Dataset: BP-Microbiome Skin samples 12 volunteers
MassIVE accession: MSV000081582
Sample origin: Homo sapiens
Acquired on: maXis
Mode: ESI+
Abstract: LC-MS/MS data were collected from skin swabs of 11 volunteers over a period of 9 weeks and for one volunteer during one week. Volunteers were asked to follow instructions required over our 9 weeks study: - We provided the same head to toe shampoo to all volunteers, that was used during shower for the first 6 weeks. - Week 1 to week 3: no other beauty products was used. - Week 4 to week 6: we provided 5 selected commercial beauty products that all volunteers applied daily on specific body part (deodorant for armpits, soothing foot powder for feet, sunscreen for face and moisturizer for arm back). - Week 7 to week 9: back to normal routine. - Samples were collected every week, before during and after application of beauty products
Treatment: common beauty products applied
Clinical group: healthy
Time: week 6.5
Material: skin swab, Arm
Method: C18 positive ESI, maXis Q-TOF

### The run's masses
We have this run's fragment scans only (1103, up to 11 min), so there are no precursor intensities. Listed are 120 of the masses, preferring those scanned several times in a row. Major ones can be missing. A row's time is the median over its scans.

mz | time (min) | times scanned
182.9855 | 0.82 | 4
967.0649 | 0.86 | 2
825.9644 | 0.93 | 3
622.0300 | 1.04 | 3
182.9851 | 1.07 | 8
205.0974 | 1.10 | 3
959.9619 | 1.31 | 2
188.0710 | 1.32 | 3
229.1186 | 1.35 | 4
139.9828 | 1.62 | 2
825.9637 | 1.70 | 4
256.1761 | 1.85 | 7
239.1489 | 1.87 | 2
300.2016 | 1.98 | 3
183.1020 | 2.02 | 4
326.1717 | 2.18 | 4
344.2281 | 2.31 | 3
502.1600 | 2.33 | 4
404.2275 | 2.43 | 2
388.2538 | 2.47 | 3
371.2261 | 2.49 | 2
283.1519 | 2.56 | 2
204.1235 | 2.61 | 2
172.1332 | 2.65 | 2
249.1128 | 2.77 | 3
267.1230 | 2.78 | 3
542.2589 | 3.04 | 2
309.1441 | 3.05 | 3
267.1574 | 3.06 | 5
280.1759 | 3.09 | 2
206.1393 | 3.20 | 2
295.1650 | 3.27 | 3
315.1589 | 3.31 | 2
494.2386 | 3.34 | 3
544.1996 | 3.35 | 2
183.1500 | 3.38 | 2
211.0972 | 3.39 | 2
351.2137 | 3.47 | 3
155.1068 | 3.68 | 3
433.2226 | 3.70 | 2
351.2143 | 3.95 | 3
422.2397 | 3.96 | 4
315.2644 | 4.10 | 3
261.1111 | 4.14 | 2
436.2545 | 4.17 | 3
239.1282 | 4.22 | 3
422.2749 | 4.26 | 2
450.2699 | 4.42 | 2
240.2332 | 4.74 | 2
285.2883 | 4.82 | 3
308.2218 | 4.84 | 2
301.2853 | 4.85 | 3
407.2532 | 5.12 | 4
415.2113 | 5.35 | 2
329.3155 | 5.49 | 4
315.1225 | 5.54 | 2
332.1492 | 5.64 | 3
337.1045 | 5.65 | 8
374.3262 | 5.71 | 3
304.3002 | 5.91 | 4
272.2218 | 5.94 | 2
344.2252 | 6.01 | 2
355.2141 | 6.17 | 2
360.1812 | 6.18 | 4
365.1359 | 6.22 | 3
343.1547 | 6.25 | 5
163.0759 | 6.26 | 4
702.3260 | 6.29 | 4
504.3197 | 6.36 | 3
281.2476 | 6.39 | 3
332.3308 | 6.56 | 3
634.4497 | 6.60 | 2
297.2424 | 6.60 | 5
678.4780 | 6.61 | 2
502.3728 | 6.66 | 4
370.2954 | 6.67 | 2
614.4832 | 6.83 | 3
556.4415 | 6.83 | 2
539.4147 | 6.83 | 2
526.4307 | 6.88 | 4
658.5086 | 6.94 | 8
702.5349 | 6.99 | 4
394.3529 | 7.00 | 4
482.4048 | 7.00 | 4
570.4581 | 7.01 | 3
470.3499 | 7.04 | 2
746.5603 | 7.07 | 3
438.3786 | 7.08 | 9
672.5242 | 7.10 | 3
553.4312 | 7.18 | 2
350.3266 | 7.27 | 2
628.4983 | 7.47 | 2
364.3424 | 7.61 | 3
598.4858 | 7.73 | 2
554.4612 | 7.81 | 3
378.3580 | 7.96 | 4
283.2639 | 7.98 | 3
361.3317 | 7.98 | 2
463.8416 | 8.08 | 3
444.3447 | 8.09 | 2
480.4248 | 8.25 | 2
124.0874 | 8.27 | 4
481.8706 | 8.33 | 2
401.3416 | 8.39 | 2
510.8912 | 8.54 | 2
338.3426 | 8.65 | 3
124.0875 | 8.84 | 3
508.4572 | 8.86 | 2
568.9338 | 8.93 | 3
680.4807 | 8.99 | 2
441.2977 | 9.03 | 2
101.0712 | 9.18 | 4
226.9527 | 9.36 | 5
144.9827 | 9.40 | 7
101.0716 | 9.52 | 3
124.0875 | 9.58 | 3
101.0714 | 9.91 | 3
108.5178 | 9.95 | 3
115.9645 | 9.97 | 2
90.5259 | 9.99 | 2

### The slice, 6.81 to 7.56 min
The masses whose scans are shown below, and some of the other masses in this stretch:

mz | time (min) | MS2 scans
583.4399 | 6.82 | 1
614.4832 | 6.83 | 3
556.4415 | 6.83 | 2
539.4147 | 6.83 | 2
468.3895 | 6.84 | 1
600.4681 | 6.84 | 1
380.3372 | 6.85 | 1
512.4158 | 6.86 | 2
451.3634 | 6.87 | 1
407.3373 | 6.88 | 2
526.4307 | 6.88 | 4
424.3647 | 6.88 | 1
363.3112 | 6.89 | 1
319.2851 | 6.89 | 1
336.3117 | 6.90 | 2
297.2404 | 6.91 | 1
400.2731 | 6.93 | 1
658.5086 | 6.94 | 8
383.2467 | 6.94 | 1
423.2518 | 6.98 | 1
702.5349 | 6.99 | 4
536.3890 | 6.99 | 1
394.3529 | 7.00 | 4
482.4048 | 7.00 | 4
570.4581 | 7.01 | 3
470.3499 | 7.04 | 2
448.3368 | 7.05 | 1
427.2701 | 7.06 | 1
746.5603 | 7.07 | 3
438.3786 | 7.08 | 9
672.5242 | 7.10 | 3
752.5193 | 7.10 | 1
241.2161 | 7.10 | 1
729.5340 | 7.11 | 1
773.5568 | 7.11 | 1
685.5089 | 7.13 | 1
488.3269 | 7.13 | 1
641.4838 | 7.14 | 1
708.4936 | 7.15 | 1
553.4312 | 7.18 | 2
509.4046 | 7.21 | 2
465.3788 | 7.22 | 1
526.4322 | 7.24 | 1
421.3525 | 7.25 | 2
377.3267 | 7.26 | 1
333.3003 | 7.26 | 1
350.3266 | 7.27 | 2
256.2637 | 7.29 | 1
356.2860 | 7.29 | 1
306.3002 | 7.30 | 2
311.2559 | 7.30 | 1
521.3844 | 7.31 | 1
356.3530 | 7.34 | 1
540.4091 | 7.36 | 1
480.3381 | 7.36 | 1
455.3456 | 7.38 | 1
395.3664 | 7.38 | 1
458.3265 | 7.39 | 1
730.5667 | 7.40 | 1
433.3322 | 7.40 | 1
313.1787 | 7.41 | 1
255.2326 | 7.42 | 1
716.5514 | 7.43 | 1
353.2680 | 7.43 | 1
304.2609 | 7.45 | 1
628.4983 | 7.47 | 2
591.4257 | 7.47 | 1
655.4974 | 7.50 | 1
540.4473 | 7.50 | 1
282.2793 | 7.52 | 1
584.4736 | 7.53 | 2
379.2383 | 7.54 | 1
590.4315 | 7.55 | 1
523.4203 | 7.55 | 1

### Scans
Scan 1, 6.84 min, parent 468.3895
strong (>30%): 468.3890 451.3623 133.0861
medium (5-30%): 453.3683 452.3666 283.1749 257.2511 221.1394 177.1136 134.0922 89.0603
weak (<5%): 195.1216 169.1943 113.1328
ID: Tentatively Hexaethylene glycol monododecyl ether, CCCCCCCCCCCCOCCOCCOCCOCCOCCOCCO or a related isomer (C24H50O7, [M+NH4]+).
Fragment ions: 468.3890: C24H54NO7+ precursor; 451.3623: C24H51O7+ (NH3 lost); 283.1749: C12H27O7+; 195.1216: C8H19O5+; 169.1943: C12H25+

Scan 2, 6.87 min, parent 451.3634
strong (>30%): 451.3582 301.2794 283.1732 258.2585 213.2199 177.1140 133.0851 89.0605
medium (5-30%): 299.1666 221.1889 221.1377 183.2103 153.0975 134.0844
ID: Appears at about the same time as scan 1, and the two masses fit one molecule, C24H50O7, as [M+NH4]+ there and [M+H]+ here. The ion is then C24H51O7+.

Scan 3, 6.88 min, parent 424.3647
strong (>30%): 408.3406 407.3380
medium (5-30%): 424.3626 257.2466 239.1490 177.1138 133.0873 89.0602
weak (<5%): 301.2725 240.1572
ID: [M+NH4]+ of C22H46O6; probably Laureth-5, CCCCCCCCCCCCOCCOCCOCCOCCOCCO or a near isomer.
Fragment ions: 424.3626: C22H50NO6+ precursor; 407.3380: C22H47O6+ (NH3 lost); 239.1490: C10H23O6+

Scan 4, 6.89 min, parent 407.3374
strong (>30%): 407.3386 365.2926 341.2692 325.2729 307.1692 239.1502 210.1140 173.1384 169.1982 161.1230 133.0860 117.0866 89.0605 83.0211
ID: Comes out with scan 3, and together they fit one molecule, C22H46O6, as [M+NH4]+ there and [M+H]+ here. That would make the ion C22H47O6+.

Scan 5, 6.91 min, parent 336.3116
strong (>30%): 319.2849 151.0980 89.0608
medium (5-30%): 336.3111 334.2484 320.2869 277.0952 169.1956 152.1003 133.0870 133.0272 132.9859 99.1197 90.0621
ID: Tentatively Triethylene Glycol Monododecyl Ether, CCCCCCCCCCCCOCCOCCOCCO or a related isomer (C18H38O4, [M+NH4]+). A better scan would help confirm this.
Fragment ions: 336.3111: C18H42NO4+ precursor; 319.2849: C18H39O4+ (NH3 lost); 169.1956: C12H25+

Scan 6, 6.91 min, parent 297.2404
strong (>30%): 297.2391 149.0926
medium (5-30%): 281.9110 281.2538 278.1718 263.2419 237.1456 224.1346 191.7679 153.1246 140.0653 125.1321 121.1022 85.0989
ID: Best ion formula, uncertain: C18H33O3+. A better scan would help confirm this. Much of the strong signal is not assigned to this ion.

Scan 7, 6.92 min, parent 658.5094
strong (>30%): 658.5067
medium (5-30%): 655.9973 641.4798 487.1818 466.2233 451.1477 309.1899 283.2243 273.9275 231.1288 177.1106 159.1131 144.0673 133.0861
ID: Best ion formula, uncertain: C33H72NO11+.

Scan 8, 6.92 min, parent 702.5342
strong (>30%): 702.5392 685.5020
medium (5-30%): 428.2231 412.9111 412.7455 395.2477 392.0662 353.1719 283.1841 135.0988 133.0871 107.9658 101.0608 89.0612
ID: Best ion formula, uncertain: C35H76NO12+. A better scan would help confirm this.

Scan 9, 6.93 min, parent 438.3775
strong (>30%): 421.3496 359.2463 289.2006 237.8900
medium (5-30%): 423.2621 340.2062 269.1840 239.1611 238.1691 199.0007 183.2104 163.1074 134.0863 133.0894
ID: Composition C23H52NO6+; not identified further. A better scan would help confirm this. Much of the strong signal is not assigned to this ion.

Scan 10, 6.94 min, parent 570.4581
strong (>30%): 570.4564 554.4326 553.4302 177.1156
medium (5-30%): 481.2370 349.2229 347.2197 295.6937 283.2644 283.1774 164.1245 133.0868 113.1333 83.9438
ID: Best ion formula, uncertain: C29H64NO9+.

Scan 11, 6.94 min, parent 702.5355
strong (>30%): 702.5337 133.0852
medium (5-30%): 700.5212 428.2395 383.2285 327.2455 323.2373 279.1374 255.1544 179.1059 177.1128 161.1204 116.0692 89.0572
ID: Best ion formula, uncertain: C35H76NO12+. A better scan would help confirm this.

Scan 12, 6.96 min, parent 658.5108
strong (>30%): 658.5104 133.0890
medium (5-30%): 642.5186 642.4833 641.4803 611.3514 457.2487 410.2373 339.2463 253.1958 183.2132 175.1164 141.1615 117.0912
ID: Best ion formula, uncertain: C33H72NO11+. A better scan would help confirm this.

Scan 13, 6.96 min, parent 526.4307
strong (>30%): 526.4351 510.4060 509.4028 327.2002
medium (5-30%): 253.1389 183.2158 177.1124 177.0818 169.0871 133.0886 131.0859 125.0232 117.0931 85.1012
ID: Best ion formula, uncertain: C27H60NO8+. A better scan would help confirm this.

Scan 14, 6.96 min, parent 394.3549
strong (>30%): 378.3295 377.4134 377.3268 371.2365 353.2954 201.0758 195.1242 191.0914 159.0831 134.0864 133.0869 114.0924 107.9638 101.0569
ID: Composition C21H48NO5+; not identified further. A better scan would help confirm this. Much of the strong signal is not assigned to this ion.

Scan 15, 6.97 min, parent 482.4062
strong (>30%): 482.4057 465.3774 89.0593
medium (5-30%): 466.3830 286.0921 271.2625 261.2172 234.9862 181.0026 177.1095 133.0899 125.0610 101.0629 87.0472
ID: Composition C25H56NO7+; not identified further. A better scan would help confirm this. Much of the strong signal is not assigned to this ion.

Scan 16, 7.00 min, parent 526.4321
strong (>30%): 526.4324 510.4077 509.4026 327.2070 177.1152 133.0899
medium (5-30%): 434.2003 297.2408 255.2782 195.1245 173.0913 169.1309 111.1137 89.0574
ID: Best ion formula, uncertain: C27H60NO8+. A better scan would help confirm this. Much of the strong signal is not assigned to this ion.

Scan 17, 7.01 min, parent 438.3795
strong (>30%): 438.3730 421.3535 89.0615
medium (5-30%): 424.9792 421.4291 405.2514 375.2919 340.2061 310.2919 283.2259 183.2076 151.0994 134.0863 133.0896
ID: Composition C23H52NO6+; not identified further. A better scan would help confirm this. Much of the strong signal is not assigned to this ion.

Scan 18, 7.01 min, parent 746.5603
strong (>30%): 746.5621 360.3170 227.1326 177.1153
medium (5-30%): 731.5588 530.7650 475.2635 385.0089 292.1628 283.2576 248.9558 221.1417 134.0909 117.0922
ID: Best ion formula, uncertain: C37H80NO13+. A better scan would help confirm this. Much of the strong signal is not assigned to this ion.

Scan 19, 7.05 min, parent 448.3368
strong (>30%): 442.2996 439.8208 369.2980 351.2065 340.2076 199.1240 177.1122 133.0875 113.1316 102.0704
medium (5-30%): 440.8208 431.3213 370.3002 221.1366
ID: Small ions: 113.1316 C8H17+. No formula scored well. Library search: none.

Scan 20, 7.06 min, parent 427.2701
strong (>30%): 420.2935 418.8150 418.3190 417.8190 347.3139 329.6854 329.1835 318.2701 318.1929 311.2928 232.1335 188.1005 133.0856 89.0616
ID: Losses from the precursor: SO3 to 347.3139. No formula scored well. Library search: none.

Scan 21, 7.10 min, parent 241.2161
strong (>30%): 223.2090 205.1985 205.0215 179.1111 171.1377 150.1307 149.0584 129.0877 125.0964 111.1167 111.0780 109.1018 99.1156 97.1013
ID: Composition C15H29O2+; not identified further.
Fragment ions: 171.1377: C10H19O2+ (C5H10 lost); 125.0964: C8H13O+; 111.1167: C8H15+; 109.1018: C8H13+; 99.1156: C7H15+; 97.1013: C7H13+

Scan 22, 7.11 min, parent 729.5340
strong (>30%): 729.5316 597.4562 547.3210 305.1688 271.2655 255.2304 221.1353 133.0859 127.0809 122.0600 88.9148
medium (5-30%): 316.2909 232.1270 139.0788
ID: Best ion formula, uncertain: C37H77O13+. Another ion of the same compound would help confirm this. Much of the strong signal is not assigned to this ion.

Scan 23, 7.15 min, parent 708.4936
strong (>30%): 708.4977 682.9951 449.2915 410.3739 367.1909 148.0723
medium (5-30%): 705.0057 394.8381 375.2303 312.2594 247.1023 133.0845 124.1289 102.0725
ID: Best ion formula, uncertain: C34H71NNaO12+. Another ion of the same compound would help confirm this.

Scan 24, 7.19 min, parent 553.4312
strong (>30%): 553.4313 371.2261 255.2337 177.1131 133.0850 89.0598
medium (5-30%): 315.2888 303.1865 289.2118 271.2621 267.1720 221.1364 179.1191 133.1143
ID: Best ion formula, uncertain: C29H61O9+.

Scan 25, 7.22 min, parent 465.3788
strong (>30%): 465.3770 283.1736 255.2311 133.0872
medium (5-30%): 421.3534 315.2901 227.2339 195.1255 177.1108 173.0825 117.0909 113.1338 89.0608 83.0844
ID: Ion C25H53O7+, likely [M+H]+ of C25H52O7; structure open. Likely class: Organooxygen compounds.
Chance of each structure for C25H52O7 [M+H]+: 0.26 CCCCCCCCCCCCCOCCOCCOCCOCCOCCOCCO; 0.04 CC(C)CCCCCCCCCCOCCOCCOCCOCCOCCOCCO; 0.70 none of these
Fragment ions: 465.3770: C25H53O7+ precursor; 421.3534: C23H49O6+ (C2H4O lost); 315.2901: C19H39O3+; 283.1736: C12H27O7+; 255.2311: C16H31O2+; 117.0909: C6H13O2+; 113.1338: C8H17+; 83.0844: C6H11+

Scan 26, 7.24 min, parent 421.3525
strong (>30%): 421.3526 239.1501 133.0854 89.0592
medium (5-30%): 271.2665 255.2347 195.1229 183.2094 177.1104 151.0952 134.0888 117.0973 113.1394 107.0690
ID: Ion C23H49O6+, likely [M+H]+ of C23H48O6; structure open.
Chance of each structure for C23H48O6 [M+H]+: 0.46 2-[2-[2-[2-(2-tridecoxyethoxy)ethoxy]ethoxy]ethoxy]ethanol, CCCCCCCCCCCCCOCCOCCOCCOCCOCCO; 0.04 CC(C)CC(C)CC(C)CC(C)COCCOCCOCCOCCOCCO; 0.03 CC(C)CC(C)CCCC(C)CCOCCOCCOCCOCCOCCO; 0.47 none of these
Fragment ions: 421.3526: C23H49O6+ precursor; 239.1501: C10H23O6+; 195.1229: C8H19O5+; 183.2094: C13H27+; 151.0952: C6H15O4+; 107.0690: C4H11O3+

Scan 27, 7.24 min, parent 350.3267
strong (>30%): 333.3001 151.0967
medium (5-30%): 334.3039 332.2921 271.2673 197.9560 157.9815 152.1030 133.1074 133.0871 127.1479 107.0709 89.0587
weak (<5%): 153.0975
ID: Ion C19H44NO4+, likely [M+NH4]+ of C19H40O4; structure open.
Chance of each structure for C19H40O4 [M+NH4]+: 0.50 2-[2-(2-tridecoxyethoxy)ethoxy]ethanol, CCCCCCCCCCCCCOCCOCCOCCO; 0.50 none of these
Fragment ions: 333.3001: C19H41O4+ (NH3 lost); 151.0967: C6H15O4+; 127.1479: C9H19+; 107.0709: C4H11O3+

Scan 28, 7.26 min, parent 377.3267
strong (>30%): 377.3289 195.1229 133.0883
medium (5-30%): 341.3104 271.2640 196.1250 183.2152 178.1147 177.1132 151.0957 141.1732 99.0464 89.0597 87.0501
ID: Ion C21H45O5+, likely [M+H]+ of C21H44O5; structure open. A better scan would help confirm this.
Chance of each structure for C21H44O5 [M+H]+: 0.31 2-[2-[2-(2-tridecoxyethoxy)ethoxy]ethoxy]ethanol, CCCCCCCCCCCCCOCCOCCOCCOCCO; 0.05 1-[2-[2-[2-(2-pentoxyethoxy)ethoxy]ethoxy]ethoxy]octane, CCCCCCCCOCCOCCOCCOCCOCCCCC; 0.05 2-[2-[2-(2-tridecan-5-yloxyethoxy)ethoxy]ethoxy]ethanol, CCCCCCCCC(CCCC)OCCOCCOCCOCCO; 0.05 2-[2-[2-(2-tridecan-6-yloxyethoxy)ethoxy]ethoxy]ethanol, CCCCCCCC(CCCCC)OCCOCCOCCOCCO; 0.04 1-[2-[2-[2-(2-hexoxyethoxy)ethoxy]ethoxy]ethoxy]heptane, CCCCCCCOCCOCCOCCOCCOCCCCCC; 0.50 none of these
Fragment ions: 377.3289: C21H45O5+ precursor; 271.2640: C17H35O2+; 195.1229: C8H19O5+; 151.0957: C6H15O4+

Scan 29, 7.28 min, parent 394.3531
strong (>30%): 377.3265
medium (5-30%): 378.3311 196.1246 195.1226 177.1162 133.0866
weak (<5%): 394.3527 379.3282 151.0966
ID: Ion C21H48NO5+, likely [M+NH4]+ of C21H44O5; structure open.
Chance of each structure for C21H44O5 [M+NH4]+: 0.24 2-[2-[2-(2-tridecoxyethoxy)ethoxy]ethoxy]ethanol, CCCCCCCCCCCCCOCCOCCOCCOCCO; 0.10 2-[2-[2-[2-(11-methyldodecoxy)ethoxy]ethoxy]ethoxy]ethanol, CC(C)CCCCCCCCCCOCCOCCOCCOCCO; 0.03 CCCCCCCCCC(C)CCOCCOCCOCCOCCO (in silico); 0.63 none of these
Fragment ions: 394.3527: C21H48NO5+ precursor; 377.3265: C21H45O5+ (NH3 lost); 195.1226: C8H19O5+

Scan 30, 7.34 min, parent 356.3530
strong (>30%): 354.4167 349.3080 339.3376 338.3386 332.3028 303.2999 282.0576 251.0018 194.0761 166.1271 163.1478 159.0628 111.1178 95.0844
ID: Best ion formula, uncertain: C22H46NO2+.

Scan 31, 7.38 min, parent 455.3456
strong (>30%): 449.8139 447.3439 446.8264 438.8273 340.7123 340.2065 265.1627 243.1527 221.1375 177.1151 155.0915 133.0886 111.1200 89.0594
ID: Small ions: 89.0594 C4H9O2+. No formula scored well. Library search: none.

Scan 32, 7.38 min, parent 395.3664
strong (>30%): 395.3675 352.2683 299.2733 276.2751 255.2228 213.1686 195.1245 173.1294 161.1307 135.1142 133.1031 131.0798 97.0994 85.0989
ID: Best ion formula, uncertain: C29H47+. A better scan would help confirm this. Much of the strong signal is not assigned to this ion.

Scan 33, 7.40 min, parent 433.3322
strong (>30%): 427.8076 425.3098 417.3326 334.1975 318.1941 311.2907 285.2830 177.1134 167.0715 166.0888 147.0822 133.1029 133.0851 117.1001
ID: Best ion formula, uncertain: C27H45O4+. The call may need more than this one scan. Much of the strong signal is not assigned to this ion.

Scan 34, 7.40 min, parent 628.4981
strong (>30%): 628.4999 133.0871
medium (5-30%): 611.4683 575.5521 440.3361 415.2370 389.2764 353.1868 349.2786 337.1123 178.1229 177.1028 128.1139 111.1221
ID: Best ion formula, uncertain: C32H70NO10+. A better scan would help confirm this.

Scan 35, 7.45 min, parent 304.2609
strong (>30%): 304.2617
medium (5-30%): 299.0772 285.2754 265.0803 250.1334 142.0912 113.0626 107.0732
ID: Composition C18H35NNaO+; not identified further. Another ion of the same compound would help confirm this.

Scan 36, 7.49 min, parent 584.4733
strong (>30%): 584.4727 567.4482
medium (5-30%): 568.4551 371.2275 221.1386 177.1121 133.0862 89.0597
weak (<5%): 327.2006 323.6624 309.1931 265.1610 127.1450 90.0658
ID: Ion C30H66NO9+, likely [M+NH4]+ of C30H62O9; structure open.
Chance of each structure for C30H62O9 [M+NH4]+: 0.51 CCCCCCCCCCCCCCOCCOCCOCCOCCOCCOCCOCCOCCO; 0.49 none of these
Fragment ions: 584.4727: C30H66NO9+ precursor; 567.4482: C30H63O9+ (NH3 lost); 371.2275: C16H35O9+; 327.2006: C14H31O8+; 221.1386: C10H21O5+; 177.1121: C8H17O4+; 133.0862: C6H13O3+; 89.0597: C4H9O2+

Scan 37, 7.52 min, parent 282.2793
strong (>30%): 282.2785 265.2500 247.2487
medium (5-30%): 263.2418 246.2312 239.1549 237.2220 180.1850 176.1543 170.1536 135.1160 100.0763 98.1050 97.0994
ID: Best ion formula, uncertain: C18H36NO+. Much of the strong signal is not assigned to this ion.

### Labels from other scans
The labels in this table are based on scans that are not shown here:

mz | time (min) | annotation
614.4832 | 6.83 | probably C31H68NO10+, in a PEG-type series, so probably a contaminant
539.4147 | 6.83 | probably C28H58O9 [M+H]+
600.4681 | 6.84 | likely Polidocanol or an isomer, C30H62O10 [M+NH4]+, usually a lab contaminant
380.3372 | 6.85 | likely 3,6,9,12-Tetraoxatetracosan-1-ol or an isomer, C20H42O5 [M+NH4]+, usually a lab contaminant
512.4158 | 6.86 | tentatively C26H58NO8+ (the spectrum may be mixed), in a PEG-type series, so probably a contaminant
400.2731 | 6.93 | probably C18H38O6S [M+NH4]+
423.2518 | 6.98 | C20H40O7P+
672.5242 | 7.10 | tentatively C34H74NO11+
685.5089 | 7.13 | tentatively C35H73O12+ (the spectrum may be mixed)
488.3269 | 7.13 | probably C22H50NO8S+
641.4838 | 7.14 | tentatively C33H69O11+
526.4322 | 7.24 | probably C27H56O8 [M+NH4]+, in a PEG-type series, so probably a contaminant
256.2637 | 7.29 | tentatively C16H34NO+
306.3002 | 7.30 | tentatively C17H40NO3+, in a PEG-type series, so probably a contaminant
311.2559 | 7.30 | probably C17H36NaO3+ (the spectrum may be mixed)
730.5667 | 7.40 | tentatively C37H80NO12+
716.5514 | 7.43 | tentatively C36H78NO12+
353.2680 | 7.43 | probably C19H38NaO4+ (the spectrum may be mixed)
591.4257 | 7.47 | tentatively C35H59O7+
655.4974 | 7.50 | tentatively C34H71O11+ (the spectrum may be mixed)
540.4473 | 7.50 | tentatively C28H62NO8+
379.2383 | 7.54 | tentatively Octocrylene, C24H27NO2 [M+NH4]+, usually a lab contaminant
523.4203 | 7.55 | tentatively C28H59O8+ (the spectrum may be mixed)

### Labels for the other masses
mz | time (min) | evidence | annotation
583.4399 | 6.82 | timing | probably [M+H]+ of the molecule that gives 600.4681 (likely Polidocanol or an isomer), usually a lab contaminant
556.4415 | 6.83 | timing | probably [M+NH4]+ of the molecule that gives 539.4147 (C28H58O9)
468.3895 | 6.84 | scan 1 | tentatively Hexaethylene glycol monododecyl ether or an isomer, C24H50O7 [M+NH4]+, usually a lab contaminant
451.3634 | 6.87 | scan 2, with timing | probably [M+H]+ of the molecule that gives 468.3895 (tentatively Hexaethylene glycol monododecyl ether or an isomer), usually a lab contaminant
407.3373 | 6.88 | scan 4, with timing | probably [M+H]+ of the molecule that gives 424.3647 (likely Laureth-5 or an isomer), usually a lab contaminant
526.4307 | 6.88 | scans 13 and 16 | tentatively C27H60NO8+, in a PEG-type series, so probably a contaminant
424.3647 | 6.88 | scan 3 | likely Laureth-5 or an isomer, C22H46O6 [M+NH4]+, usually a lab contaminant
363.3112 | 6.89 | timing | probably [M+H]+ of the molecule that gives 380.3372 (likely 3,6,9,12-Tetraoxatetracosan-1-ol or an isomer), usually a lab contaminant
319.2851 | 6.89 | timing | probably [M+H]+ of the molecule that gives 336.3117 (tentatively Triethylene Glycol Monododecyl Ether or an isomer), usually a lab contaminant
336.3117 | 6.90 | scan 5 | tentatively Triethylene Glycol Monododecyl Ether or an isomer, C18H38O4 [M+NH4]+, usually a lab contaminant
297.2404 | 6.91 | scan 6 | tentatively C18H33O3+ (the spectrum may be mixed)
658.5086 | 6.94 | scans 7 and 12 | tentatively C33H72NO11+, in a PEG-type series, so probably a contaminant
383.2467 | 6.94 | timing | probably [M+H]+ of the molecule that gives 400.2731 (C18H38O6S)
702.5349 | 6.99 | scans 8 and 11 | tentatively C35H76NO12+, in a PEG-type series, so probably a contaminant
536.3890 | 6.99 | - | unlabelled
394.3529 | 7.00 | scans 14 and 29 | probably C21H44O5 [M+NH4]+, in a PEG-type series, so probably a contaminant
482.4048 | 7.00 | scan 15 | probably C25H56NO7+ (the spectrum may be mixed), in a PEG-type series, so probably a contaminant
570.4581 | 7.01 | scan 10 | tentatively C29H64NO9+, in a PEG-type series, so probably a contaminant
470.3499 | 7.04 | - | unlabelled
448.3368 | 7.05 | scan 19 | unlabelled
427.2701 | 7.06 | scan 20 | unlabelled
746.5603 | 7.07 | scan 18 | tentatively C37H80NO13+ (the spectrum may be mixed), in a PEG-type series, so probably a contaminant
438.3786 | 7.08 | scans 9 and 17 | probably C23H52NO6+ (the spectrum may be mixed), in a PEG-type series, so probably a contaminant
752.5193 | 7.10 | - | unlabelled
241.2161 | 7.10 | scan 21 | C15H29O2+
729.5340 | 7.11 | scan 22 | tentatively C37H77O13+ (the spectrum may be mixed)
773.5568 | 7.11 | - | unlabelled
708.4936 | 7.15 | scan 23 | tentatively C34H71NNaO12+
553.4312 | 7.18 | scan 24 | tentatively C29H61O9+, in a PEG-type series, so probably a contaminant
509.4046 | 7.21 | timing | probably [M+H]+ of the molecule that gives 526.4322 (C27H56O8), in a PEG-type series, so probably a contaminant
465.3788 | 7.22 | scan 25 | probably C25H52O7 [M+H]+, in a PEG-type series, so probably a contaminant
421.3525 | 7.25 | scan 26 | probably C23H48O6 [M+H]+, in a PEG-type series, so probably a contaminant
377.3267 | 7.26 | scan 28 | probably C21H44O5 [M+H]+, in a PEG-type series, so probably a contaminant
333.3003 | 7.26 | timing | probably [M+H]+ of the molecule that gives 350.3266 (C19H40O4), in a PEG-type series, so probably a contaminant
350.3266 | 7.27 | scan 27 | probably C19H40O4 [M+NH4]+, in a PEG-type series, so probably a contaminant
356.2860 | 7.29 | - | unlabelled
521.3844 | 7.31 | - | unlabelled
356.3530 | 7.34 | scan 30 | tentatively C22H46NO2+
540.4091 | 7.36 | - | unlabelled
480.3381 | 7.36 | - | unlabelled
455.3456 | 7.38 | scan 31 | unlabelled
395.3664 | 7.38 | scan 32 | tentatively C29H47+ (the spectrum may be mixed)
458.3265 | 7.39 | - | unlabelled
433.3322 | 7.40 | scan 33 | tentatively C27H45O4+ (the spectrum may be mixed)
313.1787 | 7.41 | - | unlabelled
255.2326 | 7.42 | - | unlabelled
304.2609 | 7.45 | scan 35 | probably C18H35NNaO+
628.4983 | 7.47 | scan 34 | tentatively C32H70NO10+
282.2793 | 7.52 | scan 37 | tentatively C18H36NO+ (the spectrum may be mixed)
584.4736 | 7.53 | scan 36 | probably C30H62O9 [M+NH4]+
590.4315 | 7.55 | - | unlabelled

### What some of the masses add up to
- At 6.83 min, 2 masses probably come from one molecule, C28H58O9: 539.4147 [M+H]+ and 556.4415 [M+NH4]+.
- At 6.84 min, 2 masses probably come from one molecule, tentatively Hexaethylene glycol monododecyl ether or an isomer (C24H50O7), usually a lab contaminant: 468.3895 [M+NH4]+ and 451.3634 [M+H]+.
- At 6.84 min, 2 masses probably come from one molecule, likely Polidocanol or an isomer (C30H62O10), usually a lab contaminant: 600.4681 [M+NH4]+ and 583.4399 [M+H]+.
- At 6.85 min, 2 masses probably come from one molecule, likely 3,6,9,12-Tetraoxatetracosan-1-ol or an isomer (C20H42O5), usually a lab contaminant: 380.3372 [M+NH4]+ and 363.3112 [M+H]+.
- At 6.88 min, 2 masses probably come from one molecule, likely Laureth-5 or an isomer (C22H46O6), usually a lab contaminant: 424.3647 [M+NH4]+ and 407.3373 [M+H]+.
- At 6.90 min, 2 masses probably come from one molecule, tentatively Triethylene Glycol Monododecyl Ether or an isomer (C18H38O4), usually a lab contaminant: 336.3117 [M+NH4]+ and 319.2851 [M+H]+.
- At 6.93 min, 2 masses probably come from one molecule, C18H38O6S: 400.2731 [M+NH4]+ and 383.2467 [M+H]+.
- At 7.24 min, 2 masses probably come from one molecule, C27H56O8, in a PEG-type series, so probably a contaminant: 526.4322 [M+NH4]+ and 509.4046 [M+H]+.
- At 7.27 min, 2 masses probably come from one molecule, C19H40O4, in a PEG-type series, so probably a contaminant: 350.3266 [M+NH4]+ and 333.3003 [M+H]+.